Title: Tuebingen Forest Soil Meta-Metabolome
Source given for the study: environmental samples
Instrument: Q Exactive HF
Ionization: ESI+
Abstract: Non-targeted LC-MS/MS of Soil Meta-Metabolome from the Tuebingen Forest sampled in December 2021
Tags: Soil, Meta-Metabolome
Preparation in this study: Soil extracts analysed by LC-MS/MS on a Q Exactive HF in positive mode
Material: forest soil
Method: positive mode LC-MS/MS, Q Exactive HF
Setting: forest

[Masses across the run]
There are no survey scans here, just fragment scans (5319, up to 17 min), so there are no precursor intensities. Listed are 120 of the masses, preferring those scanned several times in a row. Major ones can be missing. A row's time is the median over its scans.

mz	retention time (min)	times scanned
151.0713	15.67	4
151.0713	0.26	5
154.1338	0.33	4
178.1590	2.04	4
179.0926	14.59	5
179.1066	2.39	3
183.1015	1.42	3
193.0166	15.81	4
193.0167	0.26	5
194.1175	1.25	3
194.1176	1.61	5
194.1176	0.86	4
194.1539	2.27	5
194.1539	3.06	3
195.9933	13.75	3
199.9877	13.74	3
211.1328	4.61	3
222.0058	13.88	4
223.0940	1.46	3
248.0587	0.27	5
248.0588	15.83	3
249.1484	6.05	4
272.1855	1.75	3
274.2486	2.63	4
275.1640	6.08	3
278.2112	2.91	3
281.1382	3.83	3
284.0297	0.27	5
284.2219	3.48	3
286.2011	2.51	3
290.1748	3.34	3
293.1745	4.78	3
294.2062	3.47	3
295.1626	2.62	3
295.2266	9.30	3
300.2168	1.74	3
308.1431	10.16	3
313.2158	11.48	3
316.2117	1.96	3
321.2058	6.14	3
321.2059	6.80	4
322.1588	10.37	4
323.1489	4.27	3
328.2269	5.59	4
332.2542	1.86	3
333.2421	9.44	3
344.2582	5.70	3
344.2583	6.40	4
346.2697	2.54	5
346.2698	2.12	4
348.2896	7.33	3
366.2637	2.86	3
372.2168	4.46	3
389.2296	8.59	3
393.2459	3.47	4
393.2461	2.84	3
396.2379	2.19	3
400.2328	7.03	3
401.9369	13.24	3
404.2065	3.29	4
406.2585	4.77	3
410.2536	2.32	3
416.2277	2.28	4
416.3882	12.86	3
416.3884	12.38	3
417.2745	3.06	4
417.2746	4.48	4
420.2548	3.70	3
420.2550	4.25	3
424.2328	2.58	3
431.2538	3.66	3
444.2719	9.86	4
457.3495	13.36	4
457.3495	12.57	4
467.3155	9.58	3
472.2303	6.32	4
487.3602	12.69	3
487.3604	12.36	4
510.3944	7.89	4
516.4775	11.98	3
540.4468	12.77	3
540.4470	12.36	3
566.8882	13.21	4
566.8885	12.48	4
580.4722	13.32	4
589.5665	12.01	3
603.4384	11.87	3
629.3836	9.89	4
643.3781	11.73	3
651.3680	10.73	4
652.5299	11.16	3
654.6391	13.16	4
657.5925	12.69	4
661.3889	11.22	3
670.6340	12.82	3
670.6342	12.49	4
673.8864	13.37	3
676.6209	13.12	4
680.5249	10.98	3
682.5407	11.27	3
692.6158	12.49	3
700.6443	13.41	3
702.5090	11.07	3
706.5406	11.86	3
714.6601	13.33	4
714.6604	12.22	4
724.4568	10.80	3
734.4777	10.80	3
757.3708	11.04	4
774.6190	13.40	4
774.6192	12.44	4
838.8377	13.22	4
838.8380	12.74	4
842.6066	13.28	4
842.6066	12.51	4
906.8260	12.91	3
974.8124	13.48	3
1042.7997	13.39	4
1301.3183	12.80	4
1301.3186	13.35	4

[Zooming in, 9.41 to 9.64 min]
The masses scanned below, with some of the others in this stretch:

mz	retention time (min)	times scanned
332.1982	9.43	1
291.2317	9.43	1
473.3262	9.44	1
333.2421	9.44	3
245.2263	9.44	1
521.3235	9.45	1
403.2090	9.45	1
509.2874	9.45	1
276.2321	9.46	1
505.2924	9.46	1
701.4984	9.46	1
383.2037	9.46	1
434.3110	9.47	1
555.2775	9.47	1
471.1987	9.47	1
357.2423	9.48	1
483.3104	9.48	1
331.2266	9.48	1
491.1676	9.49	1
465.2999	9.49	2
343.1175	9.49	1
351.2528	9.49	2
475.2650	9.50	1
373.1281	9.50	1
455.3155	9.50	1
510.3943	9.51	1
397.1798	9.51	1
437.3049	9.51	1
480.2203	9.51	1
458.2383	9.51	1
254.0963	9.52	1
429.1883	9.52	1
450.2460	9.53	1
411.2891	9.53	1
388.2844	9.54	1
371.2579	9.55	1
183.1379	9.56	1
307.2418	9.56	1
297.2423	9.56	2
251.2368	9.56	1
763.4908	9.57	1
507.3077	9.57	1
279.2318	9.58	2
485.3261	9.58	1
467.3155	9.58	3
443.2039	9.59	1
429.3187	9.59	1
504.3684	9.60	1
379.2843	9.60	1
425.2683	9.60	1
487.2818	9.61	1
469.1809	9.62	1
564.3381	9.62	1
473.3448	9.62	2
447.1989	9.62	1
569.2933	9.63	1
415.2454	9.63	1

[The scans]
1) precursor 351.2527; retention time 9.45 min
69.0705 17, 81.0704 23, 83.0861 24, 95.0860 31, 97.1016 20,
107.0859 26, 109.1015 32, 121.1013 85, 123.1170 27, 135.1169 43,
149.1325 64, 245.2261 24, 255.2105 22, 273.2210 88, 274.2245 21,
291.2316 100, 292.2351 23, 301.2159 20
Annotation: Ion C21H35O4+, likely [M+H]+ of C21H34O4; structure open. Confidence 0.97. Likely class: Prenol lipids.
Peaks: 301.2159 C20H29O2+; 291.2316 C19H31O2+; 273.2210 C19H29O+; 255.2105 C19H27+; 245.2261 C18H29+; 149.1325 C11H17+; 109.1015 C8H13+; 107.0859 C8H11+; 97.1016 C7H13+; 95.0860 C7H11+; 83.0861 C6H11+; 81.0704 C6H9+; 69.0705 C5H9+

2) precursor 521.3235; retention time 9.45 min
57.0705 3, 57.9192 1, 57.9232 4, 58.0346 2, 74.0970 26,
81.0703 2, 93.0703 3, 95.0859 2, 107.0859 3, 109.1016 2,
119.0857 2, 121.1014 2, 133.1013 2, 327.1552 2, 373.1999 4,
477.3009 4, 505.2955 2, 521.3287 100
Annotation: By mass alone: 119.0857 C9H11+, 109.1016 C8H13+, 107.0859 C8H11+, 95.0859 C7H11+, 93.0703 C7H9+, 81.0703 C6H9+.

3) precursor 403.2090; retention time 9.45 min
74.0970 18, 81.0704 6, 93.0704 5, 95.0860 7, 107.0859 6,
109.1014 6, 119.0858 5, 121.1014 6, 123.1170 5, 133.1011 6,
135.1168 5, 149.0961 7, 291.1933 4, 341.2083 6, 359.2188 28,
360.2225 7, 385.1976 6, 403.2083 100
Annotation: Ion C21H32NaO6+, likely [M+Na]+ of C21H32O6; structure open. Confidence 0.80.
Peaks: 403.2083 precursor; 341.2083 C20H30NaO3+; 291.1933 C16H28NaO3+; 119.0858 C9H11+; 109.1014 C8H13+; 107.0859 C8H11+; 95.0860 C7H11+; 93.0704 C7H9+; 81.0704 C6H9+

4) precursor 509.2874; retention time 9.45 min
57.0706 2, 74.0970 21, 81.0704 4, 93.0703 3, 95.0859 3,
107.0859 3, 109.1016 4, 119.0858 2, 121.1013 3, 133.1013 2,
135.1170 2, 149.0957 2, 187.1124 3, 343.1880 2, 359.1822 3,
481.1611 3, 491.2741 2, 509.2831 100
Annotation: By mass alone: 119.0858 C9H11+, 109.1016 C8H13+, 107.0859 C8H11+, 95.0859 C7H11+, 93.0703 C7H9+, 81.0704 C6H9+, 74.0970 C4H12N+.

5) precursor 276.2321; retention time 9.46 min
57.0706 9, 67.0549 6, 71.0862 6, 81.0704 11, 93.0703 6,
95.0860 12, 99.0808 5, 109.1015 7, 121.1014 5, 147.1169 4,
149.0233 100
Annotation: By mass alone: 109.1015 C8H13+, 95.0860 C7H11+, 93.0703 C7H9+, 81.0704 C6H9+.

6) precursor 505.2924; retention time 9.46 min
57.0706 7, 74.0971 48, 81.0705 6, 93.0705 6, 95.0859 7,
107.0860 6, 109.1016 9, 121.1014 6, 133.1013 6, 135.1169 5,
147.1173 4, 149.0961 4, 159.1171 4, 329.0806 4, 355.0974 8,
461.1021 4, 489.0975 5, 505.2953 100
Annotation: Tentative composition C30H42NaO5+. Another ion of the same compound would help confirm this. Confidence 0.84.
Peaks: 505.2953 precursor; 109.1016 C8H13+; 107.0860 C8H11+; 95.0859 C7H11+; 93.0705 C7H9+; 81.0705 C6H9+; 57.0706 C4H9+

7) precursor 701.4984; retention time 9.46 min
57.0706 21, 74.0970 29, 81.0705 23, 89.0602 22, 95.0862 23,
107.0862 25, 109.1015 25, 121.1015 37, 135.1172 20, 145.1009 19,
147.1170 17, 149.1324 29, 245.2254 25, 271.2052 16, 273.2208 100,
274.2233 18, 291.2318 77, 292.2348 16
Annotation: Elutes with scan 1, and together they fit one molecule, C21H34O4, as [M+H]+ there and [2M+H]+ here. The ion is then C42H69O8+.
Candidates for C21H34O4 [2M+H]+, with the chance of each: C=C1CCC2C(C)(C(=O)OC)CCCC2(C)C1CCC(C)CC(=O)O: 0.14; not listed: 0.86
Peaks: 291.2318 C19H31O2+; 273.2208 C19H29O+; 271.2052 C19H27O+; 149.1324 C11H17+; 109.1015 C8H13+; 107.0862 C8H11+; 95.0862 C7H11+; 81.0705 C6H9+; 57.0706 C4H9+

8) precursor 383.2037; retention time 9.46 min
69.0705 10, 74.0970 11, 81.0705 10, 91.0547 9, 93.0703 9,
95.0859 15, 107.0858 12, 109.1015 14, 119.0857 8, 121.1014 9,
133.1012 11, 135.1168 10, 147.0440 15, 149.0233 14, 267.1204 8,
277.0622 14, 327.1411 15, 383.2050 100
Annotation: Tentatively Tributyl citrate, CCCCOC(=O)CC(O)(CC(=O)OCCCC)C(=O)OCCCC (C18H32O7, [M+Na]+). Another ion of the same compound would help confirm this. Confidence 0.69.
Peaks: 383.2050 precursor; 327.1411 C14H24NaO7+; 267.1204 C12H20NaO5+; 149.0233 C8H5O3+; 147.0440 C9H7O2+; 119.0857 C9H11+; 109.1015 C8H13+; 107.0858 C8H11+; 95.0859 C7H11+; 93.0703 C7H9+; 91.0547 C7H7+; 81.0705 C6H9+; 69.0705 C5H9+

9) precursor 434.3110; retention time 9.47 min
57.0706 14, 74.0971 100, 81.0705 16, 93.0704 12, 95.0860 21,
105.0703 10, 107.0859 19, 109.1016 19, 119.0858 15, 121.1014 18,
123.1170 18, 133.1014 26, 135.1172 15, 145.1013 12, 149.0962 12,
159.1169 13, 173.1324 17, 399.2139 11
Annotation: By mass alone: 119.0858 C9H11+, 109.1016 C8H13+, 107.0859 C8H11+, 105.0703 C8H9+, 95.0860 C7H11+, 93.0704 C7H9+, 81.0705 C6H9+.

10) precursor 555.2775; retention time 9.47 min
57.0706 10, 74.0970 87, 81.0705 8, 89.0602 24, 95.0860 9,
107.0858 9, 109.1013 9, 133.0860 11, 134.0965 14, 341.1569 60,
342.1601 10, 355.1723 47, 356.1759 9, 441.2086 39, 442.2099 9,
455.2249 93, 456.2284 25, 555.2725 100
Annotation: By mass alone: 134.0965 C9H12N+, 109.1013 C8H13+, 107.0858 C8H11+, 95.0860 C7H11+, 89.0602 C4H9O2+. Commonly read as 89.0602 (polyethylene glycol unit), though other structures fit.

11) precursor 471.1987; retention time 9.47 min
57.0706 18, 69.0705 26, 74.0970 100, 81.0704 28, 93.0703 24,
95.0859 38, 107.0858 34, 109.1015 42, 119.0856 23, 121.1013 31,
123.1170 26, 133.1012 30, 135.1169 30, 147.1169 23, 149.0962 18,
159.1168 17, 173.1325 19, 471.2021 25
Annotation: By mass alone: 119.0856 C9H11+, 109.1015 C8H13+, 107.0858 C8H11+, 95.0859 C7H11+, 93.0703 C7H9+, 81.0704 C6H9+, 74.0970 C4H12N+.

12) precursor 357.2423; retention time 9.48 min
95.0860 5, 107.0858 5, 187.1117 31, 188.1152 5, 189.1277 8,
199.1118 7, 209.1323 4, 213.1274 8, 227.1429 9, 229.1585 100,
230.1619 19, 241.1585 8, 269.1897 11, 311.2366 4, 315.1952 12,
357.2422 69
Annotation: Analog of 1,4a-dimethyl-9-oxo-7-propan-2-yl-3,4,10,10a-tetrahydro-2H-phenanthrene-1-carboxylic acid (CC(C)c1ccc2c(c1)C(=O)CC1C(C)(C(=O)O)CCCC21C); mass difference +42.0470, +C3H6. So [M+H]+ of C23H32O3. The scaffold is a hypothesis.
Peaks: 357.2422 precursor; 315.1952 C20H27O3+; 311.2366 C22H31O+; 269.1897 C19H25O+; 241.1585 C17H21O+; 229.1585 C16H21O+; 227.1429 C16H19O+; 213.1274 C15H17O+; 209.1323 C16H17+; 199.1118 C14H15O+; 189.1277 C13H17O+; 187.1117 C13H15O+; 107.0858 C8H11+

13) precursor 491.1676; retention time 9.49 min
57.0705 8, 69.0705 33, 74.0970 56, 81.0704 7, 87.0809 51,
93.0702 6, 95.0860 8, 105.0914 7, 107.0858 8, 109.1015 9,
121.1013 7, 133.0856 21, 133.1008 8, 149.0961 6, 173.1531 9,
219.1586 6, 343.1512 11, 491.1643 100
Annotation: By mass alone: 109.1015 C8H13+, 107.0858 C8H11+, 105.0914 C5H13O2+, 95.0860 C7H11+, 93.0702 C7H9+, 87.0809 C5H11O+, 81.0704 C6H9+, 74.0970 C4H12N+.

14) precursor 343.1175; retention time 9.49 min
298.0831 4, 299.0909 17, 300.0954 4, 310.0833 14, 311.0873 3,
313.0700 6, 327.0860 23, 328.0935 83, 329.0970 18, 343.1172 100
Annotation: Ion C19H19O6+, likely [M+H]+ of C19H18O6; structure open.

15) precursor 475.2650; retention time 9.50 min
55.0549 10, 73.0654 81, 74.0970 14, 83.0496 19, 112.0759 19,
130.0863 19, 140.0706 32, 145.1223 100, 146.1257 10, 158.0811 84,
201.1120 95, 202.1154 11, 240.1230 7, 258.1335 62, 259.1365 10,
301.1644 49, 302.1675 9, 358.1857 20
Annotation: Formula candidates: C22H39N2O9+ 0.79. Assuming C22H39N2O9+: assigned ions: 358.1857 C17H28NO7+, 301.1644 C15H25O6+, 258.1335 C12H20NO5+, 240.1230 C12H18NO4+, 201.1120 C10H17O4+, 158.0811 C7H12NO3+, 145.1223 C8H17O2+, 140.0706 C7H10NO2+, 130.0863 C6H12NO2+, 112.0759 C6H10NO+, 83.0496 C5H7O+, 74.0970 C4H12N+, 73.0654 C4H9O+, 55.0549 C4H7+.

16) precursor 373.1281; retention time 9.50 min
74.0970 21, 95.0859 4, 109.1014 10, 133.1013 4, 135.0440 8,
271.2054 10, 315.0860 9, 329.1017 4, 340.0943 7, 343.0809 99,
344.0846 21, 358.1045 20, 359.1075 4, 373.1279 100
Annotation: Ion C20H21O7+, likely [M+H]+ of C20H20O7; structure open. Confidence 1.00.
Peaks: 373.1279 precursor; 358.1045 C19H18O7+•; 343.0809 C18H15O7+; 329.1017 C18H17O6+; 315.0860 C17H15O6+; 135.0440 C8H7O2+; 109.1014 C8H13+; 95.0859 C7H11+

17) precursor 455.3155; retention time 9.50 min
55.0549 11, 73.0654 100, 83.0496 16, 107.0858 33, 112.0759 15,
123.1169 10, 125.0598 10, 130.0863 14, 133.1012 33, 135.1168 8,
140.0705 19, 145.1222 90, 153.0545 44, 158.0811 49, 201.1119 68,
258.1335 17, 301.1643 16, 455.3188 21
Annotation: Tentative composition C29H43O4+. Confidence 0.79.
Peaks: 455.3188 precursor; 201.1119 C10H17O4+; 153.0545 C8H9O3+; 145.1222 C8H17O2+; 125.0598 C7H9O2+; 107.0858 C8H11+; 83.0496 C5H7O+; 73.0654 C4H9O+; 55.0549 C4H7+

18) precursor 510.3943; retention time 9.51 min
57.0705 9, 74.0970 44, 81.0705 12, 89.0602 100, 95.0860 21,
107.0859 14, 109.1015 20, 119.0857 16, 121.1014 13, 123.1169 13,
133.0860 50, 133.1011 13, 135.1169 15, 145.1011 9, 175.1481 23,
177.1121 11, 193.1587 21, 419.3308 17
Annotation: Tentative composition C33H52NO3+. Another ion of the same compound would help confirm this. Confidence 0.67.
Peaks: 419.3308 C30H43O+; 193.1587 C13H21O+; 175.1481 C13H19+; 119.0857 C9H11+; 109.1015 C8H13+; 107.0859 C8H11+; 95.0860 C7H11+; 81.0705 C6H9+; 74.0970 C4H12N+; 57.0705 C4H9+

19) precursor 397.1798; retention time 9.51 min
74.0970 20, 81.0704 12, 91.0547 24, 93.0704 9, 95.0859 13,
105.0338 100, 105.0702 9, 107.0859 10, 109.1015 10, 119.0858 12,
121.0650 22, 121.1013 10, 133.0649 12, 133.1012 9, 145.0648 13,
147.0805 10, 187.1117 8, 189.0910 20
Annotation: By mass alone: 121.0650 C8H9O+, 119.0858 C9H11+, 109.1015 C8H13+, 107.0859 C8H11+, 105.0702 C8H9+, 95.0859 C7H11+, 93.0704 C7H9+, 91.0547 C7H7+, 81.0704 C6H9+. Commonly read as 91.0547 (benzyl or tropylium), though other structures fit.

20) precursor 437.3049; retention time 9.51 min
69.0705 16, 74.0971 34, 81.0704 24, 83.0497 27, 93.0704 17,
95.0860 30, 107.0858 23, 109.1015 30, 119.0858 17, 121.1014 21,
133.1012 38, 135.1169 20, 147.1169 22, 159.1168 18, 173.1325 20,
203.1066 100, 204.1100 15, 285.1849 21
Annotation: Ion C29H41O3+, likely [M+H]+ of C29H40O3; structure open. Confidence 0.81.
Peaks: 285.1849 C19H25O2+; 203.1066 C13H15O2+; 119.0858 C9H11+; 109.1015 C8H13+; 107.0858 C8H11+; 95.0860 C7H11+; 93.0704 C7H9+; 83.0497 C5H7O+; 81.0704 C6H9+; 69.0705 C5H9+

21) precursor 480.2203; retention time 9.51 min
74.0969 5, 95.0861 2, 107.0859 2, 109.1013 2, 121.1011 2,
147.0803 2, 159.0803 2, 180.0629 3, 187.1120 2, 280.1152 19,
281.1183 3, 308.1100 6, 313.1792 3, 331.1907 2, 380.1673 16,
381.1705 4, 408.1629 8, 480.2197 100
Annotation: By mass alone: 159.0803 C11H11O+, 147.0803 C10H11O+, 109.1013 C8H13+, 107.0859 C8H11+, 95.0861 C7H11+, 74.0969 C4H12N+.

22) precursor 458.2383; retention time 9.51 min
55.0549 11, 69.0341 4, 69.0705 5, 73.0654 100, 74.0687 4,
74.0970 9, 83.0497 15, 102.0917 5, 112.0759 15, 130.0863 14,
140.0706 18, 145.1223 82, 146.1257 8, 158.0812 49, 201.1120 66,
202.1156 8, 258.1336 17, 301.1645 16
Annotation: Tentative composition C22H36NO9+. Confidence 0.65.
Peaks: 301.1645 C15H25O6+; 258.1336 C12H20NO5+; 201.1120 C10H17O4+; 158.0812 C7H12NO3+; 145.1223 C8H17O2+; 140.0706 C7H10NO2+; 130.0863 C6H12NO2+; 112.0759 C6H10NO+; 102.0917 C5H12NO+; 83.0497 C5H7O+; 74.0970 C4H12N+; 73.0654 C4H9O+; 69.0705 C5H9+; 69.0341 C4H5O+; 55.0549 C4H7+

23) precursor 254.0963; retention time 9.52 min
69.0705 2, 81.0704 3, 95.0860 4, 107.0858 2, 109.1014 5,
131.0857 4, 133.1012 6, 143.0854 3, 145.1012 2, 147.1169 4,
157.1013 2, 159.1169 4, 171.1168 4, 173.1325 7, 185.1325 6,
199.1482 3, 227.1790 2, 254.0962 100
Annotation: By mass alone: 157.1013 C12H13+, 109.1014 C8H13+, 107.0858 C8H11+, 95.0860 C7H11+, 81.0704 C6H9+.

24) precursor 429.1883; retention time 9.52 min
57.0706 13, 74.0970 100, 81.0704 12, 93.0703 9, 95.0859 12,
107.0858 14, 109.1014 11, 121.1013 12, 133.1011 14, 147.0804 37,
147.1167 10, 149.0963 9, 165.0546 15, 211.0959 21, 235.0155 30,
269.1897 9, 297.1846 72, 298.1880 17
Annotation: By mass alone: 147.0804 C10H11O+, 109.1014 C8H13+, 107.0858 C8H11+, 95.0859 C7H11+, 93.0703 C7H9+, 81.0704 C6H9+, 74.0970 C4H12N+.

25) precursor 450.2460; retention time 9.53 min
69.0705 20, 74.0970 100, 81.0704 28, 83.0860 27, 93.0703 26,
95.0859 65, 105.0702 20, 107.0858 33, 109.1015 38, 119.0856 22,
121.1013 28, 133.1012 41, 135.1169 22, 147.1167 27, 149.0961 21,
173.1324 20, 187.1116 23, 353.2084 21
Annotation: Formula candidates: C28H36NO2S+ 0.53; C22H37NNaO7+ 0.20. If right, neutral C28H35NO2S, [M+H]+. Assuming C28H36NO2S+: fragment formulas: 187.1116 C13H15O+, 119.0856 C9H11+, 109.1015 C8H13+, 107.0858 C8H11+, 105.0702 C8H9+, 95.0859 C7H11+, 93.0703 C7H9+, 83.0860 C6H11+, 81.0704 C6H9+, 74.0970 C4H12N+, 69.0705 C5H9+.

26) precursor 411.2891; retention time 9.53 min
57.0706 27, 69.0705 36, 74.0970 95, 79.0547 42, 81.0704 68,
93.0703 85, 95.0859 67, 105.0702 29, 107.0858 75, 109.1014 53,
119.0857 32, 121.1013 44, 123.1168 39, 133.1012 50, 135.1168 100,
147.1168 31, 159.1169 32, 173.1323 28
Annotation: The ion is C27H39O3+. Confidence 1.00.
Peaks: 119.0857 C9H11+; 109.1014 C8H13+; 107.0858 C8H11+; 105.0702 C8H9+; 95.0859 C7H11+; 93.0703 C7H9+; 81.0704 C6H9+; 79.0547 C6H7+; 69.0705 C5H9+; 57.0706 C4H9+

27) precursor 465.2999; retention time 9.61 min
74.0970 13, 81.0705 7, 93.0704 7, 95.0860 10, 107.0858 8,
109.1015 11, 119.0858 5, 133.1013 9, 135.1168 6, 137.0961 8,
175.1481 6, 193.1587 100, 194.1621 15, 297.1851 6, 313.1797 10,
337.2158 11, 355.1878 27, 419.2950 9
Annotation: Tentative composition C30H41O4+. A better scan would help confirm this. Confidence 0.84.
Peaks: 419.2950 C29H39O2+; 337.2158 C23H29O2+; 313.1797 C20H25O3+; 297.1851 C20H25O2+; 193.1587 C13H21O+; 175.1481 C13H19+; 137.0961 C9H13O+; 119.0858 C9H11+; 109.1015 C8H13+; 107.0858 C8H11+; 95.0860 C7H11+; 93.0704 C7H9+; 81.0705 C6H9+

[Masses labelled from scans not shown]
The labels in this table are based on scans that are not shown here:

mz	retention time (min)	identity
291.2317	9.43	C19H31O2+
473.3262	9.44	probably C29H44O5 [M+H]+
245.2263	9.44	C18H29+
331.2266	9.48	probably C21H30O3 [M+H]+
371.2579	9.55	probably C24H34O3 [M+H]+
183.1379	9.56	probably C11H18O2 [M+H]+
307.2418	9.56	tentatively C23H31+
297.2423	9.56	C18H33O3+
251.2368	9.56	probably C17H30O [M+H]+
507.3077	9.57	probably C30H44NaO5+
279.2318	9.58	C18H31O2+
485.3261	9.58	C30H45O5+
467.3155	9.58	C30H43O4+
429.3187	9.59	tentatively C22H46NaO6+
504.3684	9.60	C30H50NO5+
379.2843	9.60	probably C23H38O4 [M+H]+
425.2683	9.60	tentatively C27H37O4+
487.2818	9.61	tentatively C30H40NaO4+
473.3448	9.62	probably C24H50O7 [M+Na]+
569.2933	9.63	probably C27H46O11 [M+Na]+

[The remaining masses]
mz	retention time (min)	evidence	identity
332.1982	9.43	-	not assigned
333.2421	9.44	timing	probably [M+H-H2O]+ of the molecule that gives 351.2528 (C21H34O4)
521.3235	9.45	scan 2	not assigned
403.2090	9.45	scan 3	probably C21H32O6 [M+Na]+
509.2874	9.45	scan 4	not assigned
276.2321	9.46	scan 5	not assigned
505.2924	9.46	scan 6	tentatively C30H42NaO5+
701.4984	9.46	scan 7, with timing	probably [2M+H]+ of the molecule that gives 351.2528 (C21H34O4)
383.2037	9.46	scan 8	tentatively Tributyl citrate, C18H32O7 [M+Na]+, usually a lab contaminant
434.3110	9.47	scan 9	not assigned
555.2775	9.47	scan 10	not assigned
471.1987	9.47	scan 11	not assigned
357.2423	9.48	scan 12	probably C23H32O3 [M+H]+
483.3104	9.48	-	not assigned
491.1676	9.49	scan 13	not assigned
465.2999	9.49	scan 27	tentatively C30H41O4+
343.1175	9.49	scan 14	probably C19H18O6 [M+H]+
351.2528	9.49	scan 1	probably C21H34O4 [M+H]+
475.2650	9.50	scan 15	not assigned
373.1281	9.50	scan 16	probably C20H20O7 [M+H]+
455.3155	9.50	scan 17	tentatively C29H43O4+
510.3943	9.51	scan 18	tentatively C33H52NO3+
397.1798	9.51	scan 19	not assigned
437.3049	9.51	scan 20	probably C29H40O3 [M+H]+
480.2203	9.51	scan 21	not assigned
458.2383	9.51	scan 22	tentatively C22H36NO9+
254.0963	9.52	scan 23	not assigned
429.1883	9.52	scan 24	not assigned
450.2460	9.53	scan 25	not assigned
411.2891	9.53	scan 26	C27H39O3+
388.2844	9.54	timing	probably [M+NH4]+ of the molecule that gives 371.2579 (C24H34O3)
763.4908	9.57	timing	probably [2M+Na]+ of the molecule that gives 371.2579 (C24H34O3)
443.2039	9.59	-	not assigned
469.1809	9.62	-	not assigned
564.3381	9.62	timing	probably [M+NH4]+ of the molecule that gives 569.2933 (C27H46O11)
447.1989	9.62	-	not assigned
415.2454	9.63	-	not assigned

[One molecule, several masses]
- At 9.49 min, 3 masses probably come from one molecule, C21H34O4: 351.2528 [M+H]+, 333.2421 [M+H-H2O]+ and 701.4984 [2M+H]+.
- At 9.55 min, 3 masses probably come from one molecule, C24H34O3: 371.2579 [M+H]+, 388.2844 [M+NH4]+ and 763.4908 [2M+Na]+.
- At 9.63 min, 2 masses probably come from one molecule, C27H46O11: 569.2933 [M+Na]+ and 564.3381 [M+NH4]+.